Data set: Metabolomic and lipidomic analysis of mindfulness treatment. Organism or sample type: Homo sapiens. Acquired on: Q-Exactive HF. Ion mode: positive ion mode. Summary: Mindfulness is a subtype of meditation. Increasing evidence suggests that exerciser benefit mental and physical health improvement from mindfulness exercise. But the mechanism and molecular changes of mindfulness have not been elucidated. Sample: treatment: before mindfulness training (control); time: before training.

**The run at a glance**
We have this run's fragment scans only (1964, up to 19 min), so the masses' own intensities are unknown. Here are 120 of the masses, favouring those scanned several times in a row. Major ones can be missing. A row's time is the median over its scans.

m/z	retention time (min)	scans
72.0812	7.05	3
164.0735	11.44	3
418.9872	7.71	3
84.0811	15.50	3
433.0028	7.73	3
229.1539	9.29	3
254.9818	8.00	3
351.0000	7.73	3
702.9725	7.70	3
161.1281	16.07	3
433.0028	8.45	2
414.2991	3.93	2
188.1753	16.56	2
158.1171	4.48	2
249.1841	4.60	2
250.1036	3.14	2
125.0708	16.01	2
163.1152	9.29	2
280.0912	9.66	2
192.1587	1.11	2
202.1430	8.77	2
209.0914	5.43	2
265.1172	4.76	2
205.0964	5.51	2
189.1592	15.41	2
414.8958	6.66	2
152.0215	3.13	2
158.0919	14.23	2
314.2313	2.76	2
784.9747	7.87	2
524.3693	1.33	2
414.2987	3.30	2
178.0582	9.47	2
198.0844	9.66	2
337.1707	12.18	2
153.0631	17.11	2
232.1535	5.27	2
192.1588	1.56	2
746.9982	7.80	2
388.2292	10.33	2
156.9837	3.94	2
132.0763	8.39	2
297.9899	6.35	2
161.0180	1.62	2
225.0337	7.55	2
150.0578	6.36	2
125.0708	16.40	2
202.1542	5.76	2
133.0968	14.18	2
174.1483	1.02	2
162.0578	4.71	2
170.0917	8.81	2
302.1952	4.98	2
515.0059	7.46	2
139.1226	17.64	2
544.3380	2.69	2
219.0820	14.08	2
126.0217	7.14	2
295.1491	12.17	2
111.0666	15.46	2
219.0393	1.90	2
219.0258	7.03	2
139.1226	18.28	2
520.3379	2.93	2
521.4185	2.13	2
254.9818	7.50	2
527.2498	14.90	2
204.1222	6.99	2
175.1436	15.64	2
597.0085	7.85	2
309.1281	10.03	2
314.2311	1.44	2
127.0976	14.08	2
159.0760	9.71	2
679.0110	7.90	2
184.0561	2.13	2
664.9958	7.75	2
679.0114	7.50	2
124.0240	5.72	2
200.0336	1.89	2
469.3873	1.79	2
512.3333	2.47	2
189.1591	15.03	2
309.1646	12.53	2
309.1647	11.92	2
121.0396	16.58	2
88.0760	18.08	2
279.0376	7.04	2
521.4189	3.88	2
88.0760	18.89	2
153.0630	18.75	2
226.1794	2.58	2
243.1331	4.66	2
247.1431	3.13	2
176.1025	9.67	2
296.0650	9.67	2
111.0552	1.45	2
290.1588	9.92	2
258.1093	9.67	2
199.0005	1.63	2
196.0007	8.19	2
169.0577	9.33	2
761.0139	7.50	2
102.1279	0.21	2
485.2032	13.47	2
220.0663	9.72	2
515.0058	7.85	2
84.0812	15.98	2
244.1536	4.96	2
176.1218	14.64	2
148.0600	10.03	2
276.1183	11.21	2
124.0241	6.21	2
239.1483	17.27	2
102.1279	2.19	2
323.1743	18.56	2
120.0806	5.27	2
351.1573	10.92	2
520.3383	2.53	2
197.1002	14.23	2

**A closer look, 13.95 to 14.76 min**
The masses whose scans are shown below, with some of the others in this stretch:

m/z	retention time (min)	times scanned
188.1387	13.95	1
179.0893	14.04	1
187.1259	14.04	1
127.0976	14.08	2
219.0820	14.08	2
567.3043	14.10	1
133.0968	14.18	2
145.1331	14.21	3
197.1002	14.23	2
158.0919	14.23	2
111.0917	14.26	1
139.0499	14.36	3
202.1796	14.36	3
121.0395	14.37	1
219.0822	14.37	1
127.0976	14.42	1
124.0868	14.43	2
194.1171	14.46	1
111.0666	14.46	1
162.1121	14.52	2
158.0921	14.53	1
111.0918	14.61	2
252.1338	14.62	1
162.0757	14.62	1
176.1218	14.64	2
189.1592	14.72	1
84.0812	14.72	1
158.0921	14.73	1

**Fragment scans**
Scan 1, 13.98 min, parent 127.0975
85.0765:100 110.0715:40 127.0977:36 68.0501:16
Losses from the precursor: NH3 to 110.0715. Likely formula C5H10N4 ([M+H]+, ion C5H11N4+). (p = 0.87). Likely class: Organonitrogen compounds.
Candidates for C5H10N4 [M+H]+, with the chance of each: 2-(3-cyanopropyl)guanidine, N#CCCCN=C(N)N 0.49; 5,6-dihydro-1H-pyridazine-2-carboximidamide, N=C(N)N1C=CCCN1 0.04; none of these 0.47

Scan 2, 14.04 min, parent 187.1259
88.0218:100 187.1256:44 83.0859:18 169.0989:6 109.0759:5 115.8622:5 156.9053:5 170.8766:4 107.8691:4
Peaks explained: 109.0759 C6H9N2+, 88.0218 C3H6NS+, 83.0859 C6H11+. Likely formula C9H18N2S ([M+H]+, ion C9H19N2S+). (p = 0.80).
Candidates for C9H18N2S [M+H]+, with the chance of each: 3-cyclohexyl-1,1-dimethylthiourea, CN(C)C(=S)NC1CCCCC1 0.07; 3-butyl-2,3,6,7-tetrahydro-1,4-thiazepin-5-amine, CCCCC1CSCCC(N)=N1 0.05; CSCC(N)=NC1CCCCC1 (in silico) 0.04; none of these 0.84

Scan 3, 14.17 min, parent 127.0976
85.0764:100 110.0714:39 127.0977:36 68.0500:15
Losses from the precursor: NH3 to 110.0714. Assigned product ions: 110.0714 C5H8N3+, 85.0764 C4H9N2+, 68.0500 C4H6N+. Likely formula C5H10N4 ([M+H]+, ion C5H11N4+). (p = 0.87).
Candidates for C5H10N4 [M+H]+, with the chance of each: 2-(3-cyanopropyl)guanidine, N#CCCCN=C(N)N 0.49; 5,6-dihydro-1H-pyridazine-2-carboximidamide, N=C(N)N1C=CCCN1 0.04; none of these 0.47

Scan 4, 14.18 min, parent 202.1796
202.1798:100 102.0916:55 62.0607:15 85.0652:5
Assigned ions: 102.0916 C5H12NO+, 85.0652 C5H9O+, 62.0607 C2H8NO+. Tentatively 4-Hydroxy-1-(2-hydroxyethyl)-2,2,6,6-tetramethylpiperidine, CC1(C)CC(O)CC(C)(C)N1CCO or a related isomer (C11H23NO2, [M+H]+). (p = 0.53). Likely class: Piperidines.
Candidates for C11H23NO2 [M+H]+, with the chance of each: 4-Hydroxy-1-(2-hydroxyethyl)-2,2,6,6-tetramethylpiperidine, CC1(C)CC(O)CC(C)(C)N1CCO 0.39; 1-(2-hydroxyethyl)-2,2,5,6-tetramethylpiperidin-4-ol, CC1C(O)CC(C)(C)N(CCO)C1C 0.04; 1-(2-hydroxyethyl)-2,2,5,5-tetramethylpiperidin-4-ol, CC1(C)CN(CCO)C(C)(C)CC1O 0.04; none of these 0.53

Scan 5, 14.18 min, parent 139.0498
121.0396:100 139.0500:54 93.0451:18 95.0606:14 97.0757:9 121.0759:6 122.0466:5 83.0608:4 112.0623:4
Losses from the precursor: H2O to 121.0396, CO2 to 95.0606, CH2O2 to 93.0451. Peaks explained: 121.0396 C6H5N2O+, 93.0451 C5H5N2+. Likely Urocanic acid, O=C(O)C=Cc1cnc[nH]1 or a close isomer (C6H6N2O2, [M+H]+). (p = 0.74). Likely class: Azoles.
Candidates for C6H6N2O2 [M+H]+, with the chance of each: Urocanic acid, O=C(O)C=Cc1cnc[nH]1 0.49; none of these 0.51

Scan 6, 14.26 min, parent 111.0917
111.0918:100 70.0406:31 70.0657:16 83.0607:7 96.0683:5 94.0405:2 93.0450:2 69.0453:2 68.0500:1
Losses from the precursor: C2H4 to 83.0607. Fragment formulas: 83.0607 C4H7N2+, 70.0657 C4H8N+. Tentative composition C6H11N2+.

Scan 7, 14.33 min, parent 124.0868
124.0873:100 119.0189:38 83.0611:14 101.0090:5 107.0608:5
Losses from the precursor: NH3 to 107.0608. Composition C6H10N3+; not identified further. This scan alone may not settle the call.

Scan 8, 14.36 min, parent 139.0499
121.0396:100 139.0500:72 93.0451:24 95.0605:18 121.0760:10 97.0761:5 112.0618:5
Losses from the precursor: H2O to 121.0396, CO2 to 95.0605, CH2O2 to 93.0451. Fragments: 121.0396 C6H5N2O+, 93.0451 C5H5N2+. Tentatively Urocanic acid, O=C(O)C=Cc1cnc[nH]1 (C6H6N2O2, [M+H]+). (p = 0.50). Likely class: Azoles.
Candidates for C6H6N2O2 [M+H]+, with the chance of each: Urocanic acid, O=C(O)C=Cc1cnc[nH]1 0.50; none of these 0.50

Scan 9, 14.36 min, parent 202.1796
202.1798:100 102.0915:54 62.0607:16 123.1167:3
Fragment formulas: 123.1167 C9H15+, 102.0915 C5H12NO+, 62.0607 C2H8NO+. Tentatively 4-Hydroxy-1-(2-hydroxyethyl)-2,2,6,6-tetramethylpiperidine, CC1(C)CC(O)CC(C)(C)N1CCO or a related isomer (C11H23NO2, [M+H]+). (p = 0.53). Likely class: Piperidines.
Candidates for C11H23NO2 [M+H]+, with the chance of each: 4-Hydroxy-1-(2-hydroxyethyl)-2,2,6,6-tetramethylpiperidine, CC1(C)CC(O)CC(C)(C)N1CCO 0.39; 1-(2-hydroxyethyl)-2,2,5,6-tetramethylpiperidin-4-ol, CC1C(O)CC(C)(C)N(CCO)C1C 0.04; 1-(2-hydroxyethyl)-2,2,5,5-tetramethylpiperidin-4-ol, CC1(C)CN(CCO)C(C)(C)CC1O 0.04; none of these 0.53

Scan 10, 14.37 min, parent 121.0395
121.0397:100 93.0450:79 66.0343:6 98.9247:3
Losses from the precursor: CO to 93.0450. Likely formula C6H4N2O ([M+H]+, ion C6H5N2O+). (p = 0.85)

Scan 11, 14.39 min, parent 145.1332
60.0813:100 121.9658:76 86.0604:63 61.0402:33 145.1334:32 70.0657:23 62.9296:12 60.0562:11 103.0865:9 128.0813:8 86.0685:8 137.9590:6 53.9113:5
Losses from the precursor: C3H9N to 86.0604. Fragments: 103.0865 C4H11N2O+, 86.0604 C4H8NO+, 70.0657 C4H8N+, 60.0813 C3H10N+. Likely formula C7H16N2O ([M+H]+, ion C7H17N2O+). (p = 0.86)

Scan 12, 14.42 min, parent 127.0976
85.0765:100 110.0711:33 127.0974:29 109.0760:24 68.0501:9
Losses from the precursor: NH3 to 110.0711. Assigned ions: 110.0711 C5H8N3+, 85.0765 C4H9N2+, 68.0501 C4H6N+. Likely formula C5H10N4 ([M+H]+, ion C5H11N4+). (p = 0.86).
Candidates for C5H10N4 [M+H]+, with the chance of each: 2-(3-cyanopropyl)guanidine, N#CCCCN=C(N)N 0.49; 5,6-dihydro-1H-pyridazine-2-carboximidamide, N=C(N)N1C=CCCN1 0.04; none of these 0.47

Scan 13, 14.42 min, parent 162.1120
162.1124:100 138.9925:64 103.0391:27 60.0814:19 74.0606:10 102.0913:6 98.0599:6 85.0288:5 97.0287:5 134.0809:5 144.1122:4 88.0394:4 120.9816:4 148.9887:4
Losses from the precursor: C3H9N to 103.0391. Assigned ions: 103.0391 C4H7O3+, 102.0913 C5H12NO+, 74.0606 C3H8NO+, 60.0814 C3H10N+. Composition C7H16NO3+; not identified further.

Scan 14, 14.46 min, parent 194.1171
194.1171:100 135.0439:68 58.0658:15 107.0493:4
Losses from the precursor: C3H9N to 135.0439. Assigned ions: 135.0439 C8H7O2+, 107.0493 C7H7O+, 58.0658 C3H8N+. Tentatively (4-carboxyphenyl)methyl-trimethylazanium, C[N+](C)(C)Cc1ccc(C(=O)O)cc1 (C11H16NO2, [M]+). (p = 0.58).
Candidates for C11H16NO2 [M]+, with the chance of each: (4-carboxyphenyl)methyl-trimethylazanium, C[N+](C)(C)Cc1ccc(C(=O)O)cc1 0.58; (3-carboxyphenyl)methyl-trimethylazanium, C[N+](C)(C)Cc1cccc(C(=O)O)c1 0.06; none of these 0.36

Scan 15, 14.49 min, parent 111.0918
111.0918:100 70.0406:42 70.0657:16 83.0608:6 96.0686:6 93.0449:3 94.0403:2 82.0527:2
Losses from the precursor: C2H4 to 83.0608. Tentative composition C6H11N2+.

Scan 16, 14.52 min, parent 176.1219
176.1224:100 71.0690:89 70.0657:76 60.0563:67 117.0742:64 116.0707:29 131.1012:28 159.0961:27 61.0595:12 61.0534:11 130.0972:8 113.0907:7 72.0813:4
Losses from the precursor: NH3 to 159.0961, CH3NO to 131.1012. Composition C6H15N4O2+; not identified further. What was isolated is the M+1 isotope of that ion.

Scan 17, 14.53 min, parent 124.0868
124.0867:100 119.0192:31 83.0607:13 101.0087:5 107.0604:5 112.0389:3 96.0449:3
Losses from the precursor: NH3 to 107.0604. Tentative composition C6H10N3+. This spectrum alone may not be enough to confirm it.

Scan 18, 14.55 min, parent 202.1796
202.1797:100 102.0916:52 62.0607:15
Assigned ions: 102.0916 C5H12NO+, 62.0607 C2H8NO+. Tentatively 4-Hydroxy-1-(2-hydroxyethyl)-2,2,6,6-tetramethylpiperidine, CC1(C)CC(O)CC(C)(C)N1CCO or a related isomer (C11H23NO2, [M+H]+). (p = 0.53). Likely class: Piperidines.
Candidates for C11H23NO2 [M+H]+, with the chance of each: 4-Hydroxy-1-(2-hydroxyethyl)-2,2,6,6-tetramethylpiperidine, CC1(C)CC(O)CC(C)(C)N1CCO 0.39; 1-(2-hydroxyethyl)-2,2,5,6-tetramethylpiperidin-4-ol, CC1C(O)CC(C)(C)N(CCO)C1C 0.04; 1-(2-hydroxyethyl)-2,2,5,5-tetramethylpiperidin-4-ol, CC1(C)CN(CCO)C(C)(C)CC1O 0.04; none of these 0.53

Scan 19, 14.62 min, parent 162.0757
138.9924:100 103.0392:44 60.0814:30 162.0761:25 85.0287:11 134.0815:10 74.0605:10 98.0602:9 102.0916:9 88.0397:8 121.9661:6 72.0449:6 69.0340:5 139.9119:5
Losses from the precursor: CO to 134.0815. Fragments: 103.0392 C4H7O3+, 60.0814 C3H10N+. Composition C6H12NO4+; not identified further.

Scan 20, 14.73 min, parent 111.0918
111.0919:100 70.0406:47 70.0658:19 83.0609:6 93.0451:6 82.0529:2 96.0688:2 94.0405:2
Losses from the precursor: C2H4 to 83.0609. Assigned product ions: 83.0609 C4H7N2+, 70.0658 C4H8N+. Tentative composition C6H11N2+.

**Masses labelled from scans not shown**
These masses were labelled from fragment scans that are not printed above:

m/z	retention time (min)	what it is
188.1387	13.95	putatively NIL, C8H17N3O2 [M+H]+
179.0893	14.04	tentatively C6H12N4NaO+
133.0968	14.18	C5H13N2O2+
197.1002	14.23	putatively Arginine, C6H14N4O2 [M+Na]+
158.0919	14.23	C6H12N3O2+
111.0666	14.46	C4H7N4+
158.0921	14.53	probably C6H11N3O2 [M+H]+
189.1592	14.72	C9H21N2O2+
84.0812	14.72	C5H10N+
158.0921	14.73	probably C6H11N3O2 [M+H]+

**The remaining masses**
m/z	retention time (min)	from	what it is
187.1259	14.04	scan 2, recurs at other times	probably C9H18N2S [M+H]+ (perhaps background, or a peak's tail)
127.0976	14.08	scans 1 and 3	probably C5H10N4 [M+H]+
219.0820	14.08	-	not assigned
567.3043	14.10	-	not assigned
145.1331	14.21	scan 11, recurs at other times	probably C7H16N2O [M+H]+ (perhaps background, or a peak's tail)
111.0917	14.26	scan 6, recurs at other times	tentatively C6H11N2+ (perhaps background, or a peak's tail)
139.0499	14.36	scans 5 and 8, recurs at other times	likely Urocanic acid or an isomer, C6H6N2O2 [M+H]+ (perhaps background, or a peak's tail)
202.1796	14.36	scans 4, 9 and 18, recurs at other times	tentatively 4-Hydroxy-1-(2-hydroxyethyl)-2,2,6,6-tetramethylpiperidine or an isomer, C11H23NO2 [M+H]+, usually a lab contaminant (perhaps background, or a peak's tail)
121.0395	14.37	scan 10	probably C6H4N2O [M+H]+
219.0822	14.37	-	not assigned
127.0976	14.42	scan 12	probably C5H10N4 [M+H]+
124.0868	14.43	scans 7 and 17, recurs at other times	probably C6H10N3+ (perhaps background, or a peak's tail)
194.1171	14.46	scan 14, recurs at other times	tentatively (4-carboxyphenyl)methyl-trimethylazanium, C11H16NO2 [M]+, usually a lab contaminant (perhaps background, or a peak's tail)
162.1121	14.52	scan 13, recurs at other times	probably C7H16NO3+ (perhaps background, or a peak's tail)
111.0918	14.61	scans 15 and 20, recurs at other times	tentatively C6H11N2+ (perhaps background, or a peak's tail)
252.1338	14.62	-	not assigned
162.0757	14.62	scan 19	probably C6H12NO4+
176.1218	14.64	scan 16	perhaps an isotope peak of C6H15N4O2+